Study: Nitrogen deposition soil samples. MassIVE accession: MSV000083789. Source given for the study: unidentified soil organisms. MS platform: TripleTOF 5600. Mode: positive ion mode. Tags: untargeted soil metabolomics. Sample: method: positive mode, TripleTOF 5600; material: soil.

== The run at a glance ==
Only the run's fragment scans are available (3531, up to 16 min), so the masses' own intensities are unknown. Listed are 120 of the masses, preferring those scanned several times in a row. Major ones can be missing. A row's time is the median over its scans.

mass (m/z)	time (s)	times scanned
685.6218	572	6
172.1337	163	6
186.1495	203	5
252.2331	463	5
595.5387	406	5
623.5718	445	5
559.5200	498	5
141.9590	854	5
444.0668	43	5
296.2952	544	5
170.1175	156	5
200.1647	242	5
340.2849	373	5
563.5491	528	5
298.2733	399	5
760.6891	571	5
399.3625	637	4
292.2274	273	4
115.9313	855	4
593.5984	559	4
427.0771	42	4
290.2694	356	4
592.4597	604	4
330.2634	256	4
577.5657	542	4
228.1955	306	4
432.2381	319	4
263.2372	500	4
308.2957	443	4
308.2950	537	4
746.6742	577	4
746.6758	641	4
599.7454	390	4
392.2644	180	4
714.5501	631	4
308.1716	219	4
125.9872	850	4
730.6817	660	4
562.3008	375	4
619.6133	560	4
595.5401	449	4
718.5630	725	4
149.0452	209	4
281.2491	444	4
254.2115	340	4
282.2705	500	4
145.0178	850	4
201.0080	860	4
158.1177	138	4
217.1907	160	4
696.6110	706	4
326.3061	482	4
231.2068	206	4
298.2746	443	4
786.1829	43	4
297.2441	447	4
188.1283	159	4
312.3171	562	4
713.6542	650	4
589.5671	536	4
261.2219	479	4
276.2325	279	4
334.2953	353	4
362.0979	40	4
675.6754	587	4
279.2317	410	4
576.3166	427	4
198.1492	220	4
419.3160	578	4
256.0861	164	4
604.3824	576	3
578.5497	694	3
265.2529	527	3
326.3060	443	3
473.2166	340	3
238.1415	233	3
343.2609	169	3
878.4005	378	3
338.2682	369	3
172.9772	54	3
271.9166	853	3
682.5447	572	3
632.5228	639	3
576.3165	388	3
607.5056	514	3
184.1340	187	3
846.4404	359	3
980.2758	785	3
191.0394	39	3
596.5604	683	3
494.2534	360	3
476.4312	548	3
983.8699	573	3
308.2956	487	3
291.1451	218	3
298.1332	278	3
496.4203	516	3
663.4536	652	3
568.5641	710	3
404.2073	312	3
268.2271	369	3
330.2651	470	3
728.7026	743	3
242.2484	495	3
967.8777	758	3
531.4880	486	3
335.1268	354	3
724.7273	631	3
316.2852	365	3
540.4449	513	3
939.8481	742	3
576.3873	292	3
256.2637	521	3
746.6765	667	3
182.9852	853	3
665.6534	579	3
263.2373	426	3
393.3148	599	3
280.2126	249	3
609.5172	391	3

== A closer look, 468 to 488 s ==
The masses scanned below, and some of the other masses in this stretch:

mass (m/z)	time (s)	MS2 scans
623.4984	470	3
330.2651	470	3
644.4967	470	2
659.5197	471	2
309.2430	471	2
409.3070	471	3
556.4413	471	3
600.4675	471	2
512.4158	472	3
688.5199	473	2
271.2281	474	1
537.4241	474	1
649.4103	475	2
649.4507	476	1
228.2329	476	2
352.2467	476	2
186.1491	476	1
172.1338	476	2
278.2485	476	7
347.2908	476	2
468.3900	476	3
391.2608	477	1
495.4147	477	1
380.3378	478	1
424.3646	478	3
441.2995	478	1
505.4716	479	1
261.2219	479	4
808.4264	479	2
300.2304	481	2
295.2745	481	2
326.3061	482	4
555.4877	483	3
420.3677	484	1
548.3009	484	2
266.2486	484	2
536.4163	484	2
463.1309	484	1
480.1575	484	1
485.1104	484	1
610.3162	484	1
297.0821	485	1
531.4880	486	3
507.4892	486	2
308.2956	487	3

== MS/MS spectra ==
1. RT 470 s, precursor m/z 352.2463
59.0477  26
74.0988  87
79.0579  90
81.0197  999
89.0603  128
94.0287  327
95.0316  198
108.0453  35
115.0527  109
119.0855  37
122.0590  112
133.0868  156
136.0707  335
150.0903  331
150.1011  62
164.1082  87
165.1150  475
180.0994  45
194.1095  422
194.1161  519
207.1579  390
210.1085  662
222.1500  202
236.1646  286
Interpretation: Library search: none. Formula: undetermined. Low-mass fragments fit 89.0603 C4H9O2+.

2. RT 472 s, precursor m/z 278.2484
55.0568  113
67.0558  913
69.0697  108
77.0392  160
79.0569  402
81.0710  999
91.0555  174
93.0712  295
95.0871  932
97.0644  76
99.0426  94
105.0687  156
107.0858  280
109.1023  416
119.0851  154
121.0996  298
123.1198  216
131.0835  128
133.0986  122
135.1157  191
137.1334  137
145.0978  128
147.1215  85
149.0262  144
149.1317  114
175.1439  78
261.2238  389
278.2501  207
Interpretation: The ion is C18H32NO+. A better scan would help confirm this.

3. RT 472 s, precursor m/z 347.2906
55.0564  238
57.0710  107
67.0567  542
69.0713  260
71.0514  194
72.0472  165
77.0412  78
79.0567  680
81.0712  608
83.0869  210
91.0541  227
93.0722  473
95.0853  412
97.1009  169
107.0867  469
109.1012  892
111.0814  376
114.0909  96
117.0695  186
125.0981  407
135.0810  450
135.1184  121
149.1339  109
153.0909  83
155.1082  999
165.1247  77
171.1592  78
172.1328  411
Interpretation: Ion formula probably C18H39N2O4+. Confidence 0.56.
Peak formulas, by exact mass:
m/z 57.0710 C4H9+
m/z 69.0713 C5H9+
m/z 81.0712 C6H9+
m/z 83.0869 C6H11+
m/z 91.0541 C7H7+
m/z 95.0853 C7H11+
m/z 97.1009 C7H13+
m/z 107.0867 C8H11+
m/z 109.1012 C8H13+
m/z 111.0814 C7H11O+
m/z 114.0909 C6H12NO+
m/z 117.0695 C9H9+
m/z 135.0810 C9H11O+
m/z 135.1184 C10H15+
m/z 149.1339 C11H17+
m/z 153.0909 C9H13O2+
m/z 155.1082 C9H15O2+
m/z 165.1247 C6H17N2O3+
m/z 172.1328 C9H18NO2+

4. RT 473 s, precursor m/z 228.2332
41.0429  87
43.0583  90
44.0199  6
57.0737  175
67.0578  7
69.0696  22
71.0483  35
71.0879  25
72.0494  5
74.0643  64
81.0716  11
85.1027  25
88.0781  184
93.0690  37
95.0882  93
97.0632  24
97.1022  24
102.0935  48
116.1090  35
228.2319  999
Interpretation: The ion is C14H30NO+. A better scan would help confirm this.

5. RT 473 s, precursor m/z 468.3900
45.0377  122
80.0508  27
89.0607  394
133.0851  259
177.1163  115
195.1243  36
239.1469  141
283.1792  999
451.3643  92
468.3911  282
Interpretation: Likely formula C24H50O7 ([M+NH4]+, ion C24H54NO7+).

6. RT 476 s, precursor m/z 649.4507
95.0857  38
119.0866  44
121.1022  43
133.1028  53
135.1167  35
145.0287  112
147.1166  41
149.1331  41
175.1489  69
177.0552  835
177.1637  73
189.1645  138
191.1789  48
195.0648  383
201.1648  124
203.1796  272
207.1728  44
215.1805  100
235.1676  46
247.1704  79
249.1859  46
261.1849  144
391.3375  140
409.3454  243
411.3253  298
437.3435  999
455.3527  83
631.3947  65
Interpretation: Likely formula C32H66O11 ([M+Na]+, ion C32H66NaO11+). Another ion of the same compound would help confirm this. Confidence 0.87.
Peak formulas, by exact mass:
m/z 119.0866 C9H11+
m/z 121.1022 C9H13+
m/z 133.1028 C10H13+
m/z 145.0287 C9H5O2+
m/z 147.1166 C11H15+
m/z 149.1331 C11H17+
m/z 175.1489 C13H19+
m/z 177.0552 C10H9O3+
m/z 177.1637 C13H21+
m/z 189.1645 C14H21+
m/z 201.1648 C15H21+
m/z 203.1796 C15H23+
m/z 207.1728 C12H24NaO+
m/z 215.1805 C16H23+
m/z 247.1704 C16H23O2+
m/z 249.1859 C16H25O2+

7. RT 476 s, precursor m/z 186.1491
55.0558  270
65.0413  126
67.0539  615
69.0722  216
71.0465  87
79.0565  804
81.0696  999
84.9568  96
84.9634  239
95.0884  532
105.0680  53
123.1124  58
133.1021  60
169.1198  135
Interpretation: The ion is C10H20NO2+. Some main peaks are unassigned, so the spectrum may be mixed.

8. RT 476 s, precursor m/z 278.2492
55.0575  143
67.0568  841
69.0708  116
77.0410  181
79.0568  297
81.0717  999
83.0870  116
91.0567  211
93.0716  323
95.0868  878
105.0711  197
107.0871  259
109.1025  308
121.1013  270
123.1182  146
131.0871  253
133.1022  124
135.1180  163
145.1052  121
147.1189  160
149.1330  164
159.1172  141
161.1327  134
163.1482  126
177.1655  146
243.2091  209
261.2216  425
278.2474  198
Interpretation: The ion is C18H32NO+. Confidence 0.98. Likely class: Fatty Acyls.
Peak formulas, by exact mass:
m/z 69.0708 C5H9+
m/z 83.0870 C6H11+
m/z 95.0868 C7H11+
m/z 105.0711 C8H9+
m/z 107.0871 C8H11+
m/z 109.1025 C8H13+
m/z 121.1013 C9H13+
m/z 123.1182 C9H15+
m/z 131.0871 C10H11+
m/z 133.1022 C10H13+
m/z 135.1180 C10H15+
m/z 149.1330 C11H17+
m/z 161.1327 C12H17+
m/z 163.1482 C12H19+
m/z 177.1655 C13H21+
m/z 261.2216 C18H29O+ (loss of NH3)
m/z 278.2474 C18H32NO+ (precursor)

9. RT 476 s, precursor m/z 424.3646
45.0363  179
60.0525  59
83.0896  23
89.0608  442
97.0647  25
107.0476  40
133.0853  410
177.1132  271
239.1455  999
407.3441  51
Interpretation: The ion is C22H50NO6+. A better scan would help confirm this. Some main peaks are unassigned, so the spectrum may be mixed.

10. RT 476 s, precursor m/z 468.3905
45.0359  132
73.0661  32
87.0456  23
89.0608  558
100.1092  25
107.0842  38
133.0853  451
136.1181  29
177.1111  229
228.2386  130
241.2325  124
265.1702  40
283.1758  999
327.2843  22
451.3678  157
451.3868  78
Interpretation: Likely formula C24H50O7 ([M+NH4]+, ion C24H54NO7+). Confidence 0.91. Likely class: Organooxygen compounds. A better scan would help confirm this.
Structure candidates for C24H50O7 [M+NH4]+, most likely first:
Hexaethylene glycol monododecyl ether, CCCCCCCCCCCCOCCOCCOCCOCCOCCOCCO: 0.41
CCCCCCCCCCC(C)OCCOCCOCCOCCOCCOCCO (in silico): 0.04
CCCCCCCC(CCCC)OCCOCCOCCOCCOCCOCCO: 0.03
none of these: 0.52
Peak formulas, by exact mass:
m/z 283.1758 C12H27O7+

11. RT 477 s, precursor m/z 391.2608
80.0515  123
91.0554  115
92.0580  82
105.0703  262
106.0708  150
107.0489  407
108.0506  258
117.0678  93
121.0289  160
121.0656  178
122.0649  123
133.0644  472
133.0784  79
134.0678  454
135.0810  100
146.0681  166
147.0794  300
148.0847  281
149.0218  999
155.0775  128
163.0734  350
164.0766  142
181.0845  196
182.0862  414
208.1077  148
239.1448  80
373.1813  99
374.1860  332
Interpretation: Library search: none. Formula: undetermined. Low-mass fragments fit 105.0703 C8H9+, 91.0554 C7H7+.

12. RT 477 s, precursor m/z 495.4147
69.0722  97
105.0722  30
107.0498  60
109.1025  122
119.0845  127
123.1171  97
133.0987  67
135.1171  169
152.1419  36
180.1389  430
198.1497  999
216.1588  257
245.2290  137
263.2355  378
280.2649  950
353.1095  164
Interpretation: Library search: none. Tentative formulas, best first: C29H55N2O4+ 0.40. Low-mass fragments fit 135.1171 C10H15+, 123.1171 C9H15+, 109.1025 C8H13+.

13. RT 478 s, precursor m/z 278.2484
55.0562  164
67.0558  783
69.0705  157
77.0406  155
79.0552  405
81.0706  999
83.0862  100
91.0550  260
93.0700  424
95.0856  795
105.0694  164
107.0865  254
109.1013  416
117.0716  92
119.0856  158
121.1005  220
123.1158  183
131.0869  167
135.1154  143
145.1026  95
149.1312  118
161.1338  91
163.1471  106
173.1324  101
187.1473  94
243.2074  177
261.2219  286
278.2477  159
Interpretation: The ion is C18H32NO+. Confidence 0.98. Likely class: Fatty Acyls.
Peak formulas, by exact mass:
m/z 69.0705 C5H9+
m/z 79.0552 C6H7+
m/z 81.0706 C6H9+
m/z 83.0862 C6H11+
m/z 91.0550 C7H7+
m/z 93.0700 C7H9+
m/z 95.0856 C7H11+
m/z 105.0694 C8H9+
m/z 107.0865 C8H11+
m/z 109.1013 C8H13+
m/z 119.0856 C9H11+
m/z 121.1005 C9H13+
m/z 131.0869 C10H11+
m/z 145.1026 C11H13+
m/z 161.1338 C12H17+
m/z 261.2219 C18H29O+ (loss of NH3)
m/z 278.2477 C18H32NO+ (precursor)

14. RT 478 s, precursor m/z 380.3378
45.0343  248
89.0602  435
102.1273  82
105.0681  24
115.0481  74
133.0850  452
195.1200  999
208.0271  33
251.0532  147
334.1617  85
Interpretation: The ion is C20H46NO5+. A better scan would help confirm this. Some main peaks are unassigned, so the spectrum may be mixed.

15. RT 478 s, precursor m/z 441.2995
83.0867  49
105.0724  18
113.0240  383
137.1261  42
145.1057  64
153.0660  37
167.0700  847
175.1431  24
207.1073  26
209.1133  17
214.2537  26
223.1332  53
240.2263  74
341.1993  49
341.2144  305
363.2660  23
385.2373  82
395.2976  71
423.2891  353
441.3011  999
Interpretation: [M+H]+ of C28H40O4; a weak lead is C=C1CCC2C3(C)CC(C=C(C)C)OC3CCC2(C)C1Cc1c(OC)oc(C)c(C)c1=O or something close to it. Confidence 0.51.
Structure candidates, most likely first:
C=C1CCC2C3(C)CC(C=C(C)C)OC3CCC2(C)C1Cc1c(OC)oc(C)c(C)c1=O as [M+H]+: 0.34
C=C1CCC2C(C)(CC(O)C=C(C)C)C(O)CCC2(C)C1Cc1c(OC)oc(C)c(C)c1=O as [M+H-H2O]+: 0.12
C=C1CCC2C3(C)CC(C=C(C)C)OC3CCC2(C)C1Cc1c(OC)c(C)c(C)oc1=O as [M+H]+: 0.06
C=C(C)CC1CC2C(CCC3(C)C(Cc4c(OC)oc(C)c(C)c4=O)C(=C)CCC23C)O1 as [M+H]+: 0.04
none of these: 0.44
Peak formulas, by exact mass:
m/z 83.0867 C6H11+
m/z 113.0240 C5H5O3+
m/z 167.0700 C9H11O3+
m/z 223.1332 C13H19O3+
m/z 341.2144 C22H29O3+
m/z 385.2373 C24H33O4+ (loss of C4H8)
m/z 395.2976 C27H39O2+ (loss of CH2O2)
m/z 423.2891 C28H39O3+ (loss of H2O)
m/z 441.3011 C28H41O4+ (precursor)

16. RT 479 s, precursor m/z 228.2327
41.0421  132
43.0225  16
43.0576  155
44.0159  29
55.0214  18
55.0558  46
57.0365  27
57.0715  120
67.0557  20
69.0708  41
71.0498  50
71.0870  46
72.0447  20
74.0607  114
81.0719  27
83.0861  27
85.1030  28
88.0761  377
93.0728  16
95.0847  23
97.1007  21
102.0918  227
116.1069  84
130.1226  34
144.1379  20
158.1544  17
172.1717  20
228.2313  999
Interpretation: [M+H]+ of C14H29NO; probably Tetradecanamide, CCCCCCCCCCCCCC(N)=O or a near isomer. Confidence 0.89. Likely class: Fatty Acyls.
Peak formulas, by exact mass:
m/z 67.0557 C5H7+
m/z 69.0708 C5H9+
m/z 71.0498 C4H7O+
m/z 71.0870 C5H11+
m/z 72.0447 C3H6NO+
m/z 74.0607 C3H8NO+
m/z 83.0861 C6H11+
m/z 88.0761 C4H10NO+
m/z 95.0847 C7H11+
m/z 97.1007 C7H13+
m/z 102.0918 C5H12NO+
m/z 116.1069 C6H14NO+
m/z 130.1226 C7H16NO+ (loss of C7H14)
m/z 144.1379 C8H18NO+ (loss of C6H12)
m/z 158.1544 C9H20NO+ (loss of C5H10)
m/z 228.2313 C14H30NO+ (precursor)

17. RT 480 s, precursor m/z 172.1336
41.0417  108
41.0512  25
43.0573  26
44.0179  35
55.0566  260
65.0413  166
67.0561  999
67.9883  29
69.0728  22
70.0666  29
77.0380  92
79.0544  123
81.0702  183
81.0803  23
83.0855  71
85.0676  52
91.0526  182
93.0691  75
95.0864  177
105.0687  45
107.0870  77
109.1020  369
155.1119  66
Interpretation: The ion is C9H18NO2+. A better scan would help confirm this. Some main peaks are unassigned, so the spectrum may be mixed.

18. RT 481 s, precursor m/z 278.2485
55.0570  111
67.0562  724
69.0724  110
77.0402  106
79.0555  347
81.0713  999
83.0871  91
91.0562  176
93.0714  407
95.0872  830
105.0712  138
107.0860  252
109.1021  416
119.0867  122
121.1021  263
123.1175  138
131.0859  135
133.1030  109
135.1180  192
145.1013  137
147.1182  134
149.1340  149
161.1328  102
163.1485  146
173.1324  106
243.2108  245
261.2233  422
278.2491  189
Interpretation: The ion is C18H32NO+. Confidence 0.98. Likely class: Fatty Acyls.
Peak formulas, by exact mass:
m/z 79.0555 C6H7+
m/z 81.0713 C6H9+
m/z 105.0712 C8H9+
m/z 107.0860 C8H11+
m/z 109.1021 C8H13+
m/z 119.0867 C9H11+
m/z 121.1021 C9H13+
m/z 123.1175 C9H15+
m/z 131.0859 C10H11+
m/z 135.1180 C10H15+
m/z 145.1013 C11H13+
m/z 147.1182 C11H15+
m/z 149.1340 C11H17+
m/z 161.1328 C12H17+
m/z 163.1485 C12H19+
m/z 243.2108 C18H27+ (loss of H2O + NH3)
m/z 261.2233 C18H29O+ (loss of NH3)
m/z 278.2491 C18H32NO+ (precursor)

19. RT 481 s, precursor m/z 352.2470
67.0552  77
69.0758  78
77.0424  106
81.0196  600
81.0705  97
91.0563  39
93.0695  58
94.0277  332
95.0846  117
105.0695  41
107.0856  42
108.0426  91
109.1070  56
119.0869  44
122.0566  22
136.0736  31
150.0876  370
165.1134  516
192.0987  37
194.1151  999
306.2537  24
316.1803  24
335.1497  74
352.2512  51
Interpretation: Likely formula C18H35NO4 ([M+Na]+, ion C18H35NNaO4+). Confidence 0.74.
Structure candidates for C18H35NO4 [M+Na]+, most likely first:
CCCCCCCCC1OOC(CCCCCCCC(N)=O)O1 (in silico): 0.19
none of these: 0.81
Peak formulas, by exact mass:
m/z 67.0552 C5H7+
m/z 81.0705 C6H9+
m/z 93.0695 C7H9+
m/z 94.0277 C3H5NNaO+
m/z 105.0695 C8H9+
m/z 107.0856 C8H11+
m/z 108.0426 C4H7NNaO+
m/z 119.0869 C9H11+
m/z 165.1134 C7H17O4+
m/z 194.1151 C9H17NNaO2+

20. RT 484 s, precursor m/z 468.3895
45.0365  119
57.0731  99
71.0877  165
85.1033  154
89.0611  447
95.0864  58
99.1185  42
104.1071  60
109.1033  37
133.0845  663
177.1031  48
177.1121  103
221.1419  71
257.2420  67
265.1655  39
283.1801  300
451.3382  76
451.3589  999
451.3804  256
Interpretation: The ion is C24H54NO7+. A better scan would help confirm this.

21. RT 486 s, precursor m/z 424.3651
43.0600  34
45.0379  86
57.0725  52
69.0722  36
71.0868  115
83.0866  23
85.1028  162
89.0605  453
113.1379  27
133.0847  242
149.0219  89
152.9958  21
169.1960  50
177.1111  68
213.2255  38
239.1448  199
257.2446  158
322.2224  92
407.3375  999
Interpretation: [M+NH4]+ of C22H46O6; a weak lead is Laureth-5, CCCCCCCCCCCCOCCOCCOCCOCCOCCO or something close to it. Confidence 0.70. Likely class: Organooxygen compounds. A better scan would help confirm this.
Structure candidates for C22H46O6 [M+NH4]+, most likely first:
Laureth-5, CCCCCCCCCCCCOCCOCCOCCOCCOCCO: 0.40
CCCCCCCCCCC(C)OCCOCCOCCOCCOCCO: 0.13
CCCCCCCCCC(CC)OCCOCCOCCOCCOCCO: 0.07
CCCCCCCC(CCCC)OCCOCCOCCOCCOCCO: 0.03
none of these: 0.37
Peak formulas, by exact mass:
m/z 71.0868 C5H11+
m/z 169.1960 C12H25+
m/z 407.3375 C22H47O6+ (loss of NH3)

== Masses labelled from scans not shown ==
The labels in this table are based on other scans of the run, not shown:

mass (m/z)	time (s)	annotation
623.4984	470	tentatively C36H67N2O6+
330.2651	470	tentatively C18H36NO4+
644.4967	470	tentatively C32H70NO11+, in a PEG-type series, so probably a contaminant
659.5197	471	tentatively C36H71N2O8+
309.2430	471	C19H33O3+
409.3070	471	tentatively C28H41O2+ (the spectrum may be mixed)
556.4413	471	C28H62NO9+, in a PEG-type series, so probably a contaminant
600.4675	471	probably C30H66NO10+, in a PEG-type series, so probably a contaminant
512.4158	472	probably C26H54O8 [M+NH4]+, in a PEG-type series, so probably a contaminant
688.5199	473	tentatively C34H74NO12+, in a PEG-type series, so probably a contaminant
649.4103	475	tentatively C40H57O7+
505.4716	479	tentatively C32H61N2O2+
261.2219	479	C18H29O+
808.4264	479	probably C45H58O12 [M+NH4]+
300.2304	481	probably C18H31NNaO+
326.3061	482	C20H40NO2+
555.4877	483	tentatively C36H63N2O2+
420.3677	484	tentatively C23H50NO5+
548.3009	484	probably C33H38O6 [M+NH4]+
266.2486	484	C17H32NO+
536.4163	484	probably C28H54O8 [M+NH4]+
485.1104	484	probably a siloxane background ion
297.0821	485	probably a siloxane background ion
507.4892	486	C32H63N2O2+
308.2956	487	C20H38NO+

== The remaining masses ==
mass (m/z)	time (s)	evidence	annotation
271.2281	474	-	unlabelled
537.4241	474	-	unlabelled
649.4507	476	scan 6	probably C32H66O11 [M+Na]+
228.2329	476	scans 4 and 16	likely Tetradecanamide or an isomer, C14H29NO [M+H]+, usually a lab contaminant
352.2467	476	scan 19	probably C18H35NO4 [M+Na]+
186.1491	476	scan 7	probably C10H20NO2+ (the spectrum may be mixed)
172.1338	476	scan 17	probably C9H18NO2+ (the spectrum may be mixed)
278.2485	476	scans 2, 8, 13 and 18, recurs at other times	probably C18H32NO+ (perhaps background, or a peak's tail)
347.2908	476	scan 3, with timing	probably [M+NH4]+ of the molecule that gives 352.2467 (C18H35NO4)
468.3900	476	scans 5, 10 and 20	probably C24H50O7 [M+NH4]+, in a PEG-type series, so probably a contaminant
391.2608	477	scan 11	unlabelled
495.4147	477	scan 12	unlabelled
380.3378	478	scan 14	probably C20H46NO5+ (the spectrum may be mixed)
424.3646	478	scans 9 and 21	tentatively Laureth-5 or an isomer, C22H46O6 [M+NH4]+, usually a lab contaminant
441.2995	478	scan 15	tentatively C=C1CCC2C3(C)CC(C=C(C)C)OC3CCC2(C)C1Cc1c(OC)oc(C)c(C)c1=O or an isomer, C28H40O4 [M+H]+
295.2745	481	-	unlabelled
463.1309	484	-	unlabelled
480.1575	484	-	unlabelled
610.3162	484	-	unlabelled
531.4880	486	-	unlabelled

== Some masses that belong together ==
- At 476 s, 2 masses probably come from one molecule, C18H35NO4: 352.2467 [M+Na]+ and 347.2908 [M+NH4]+.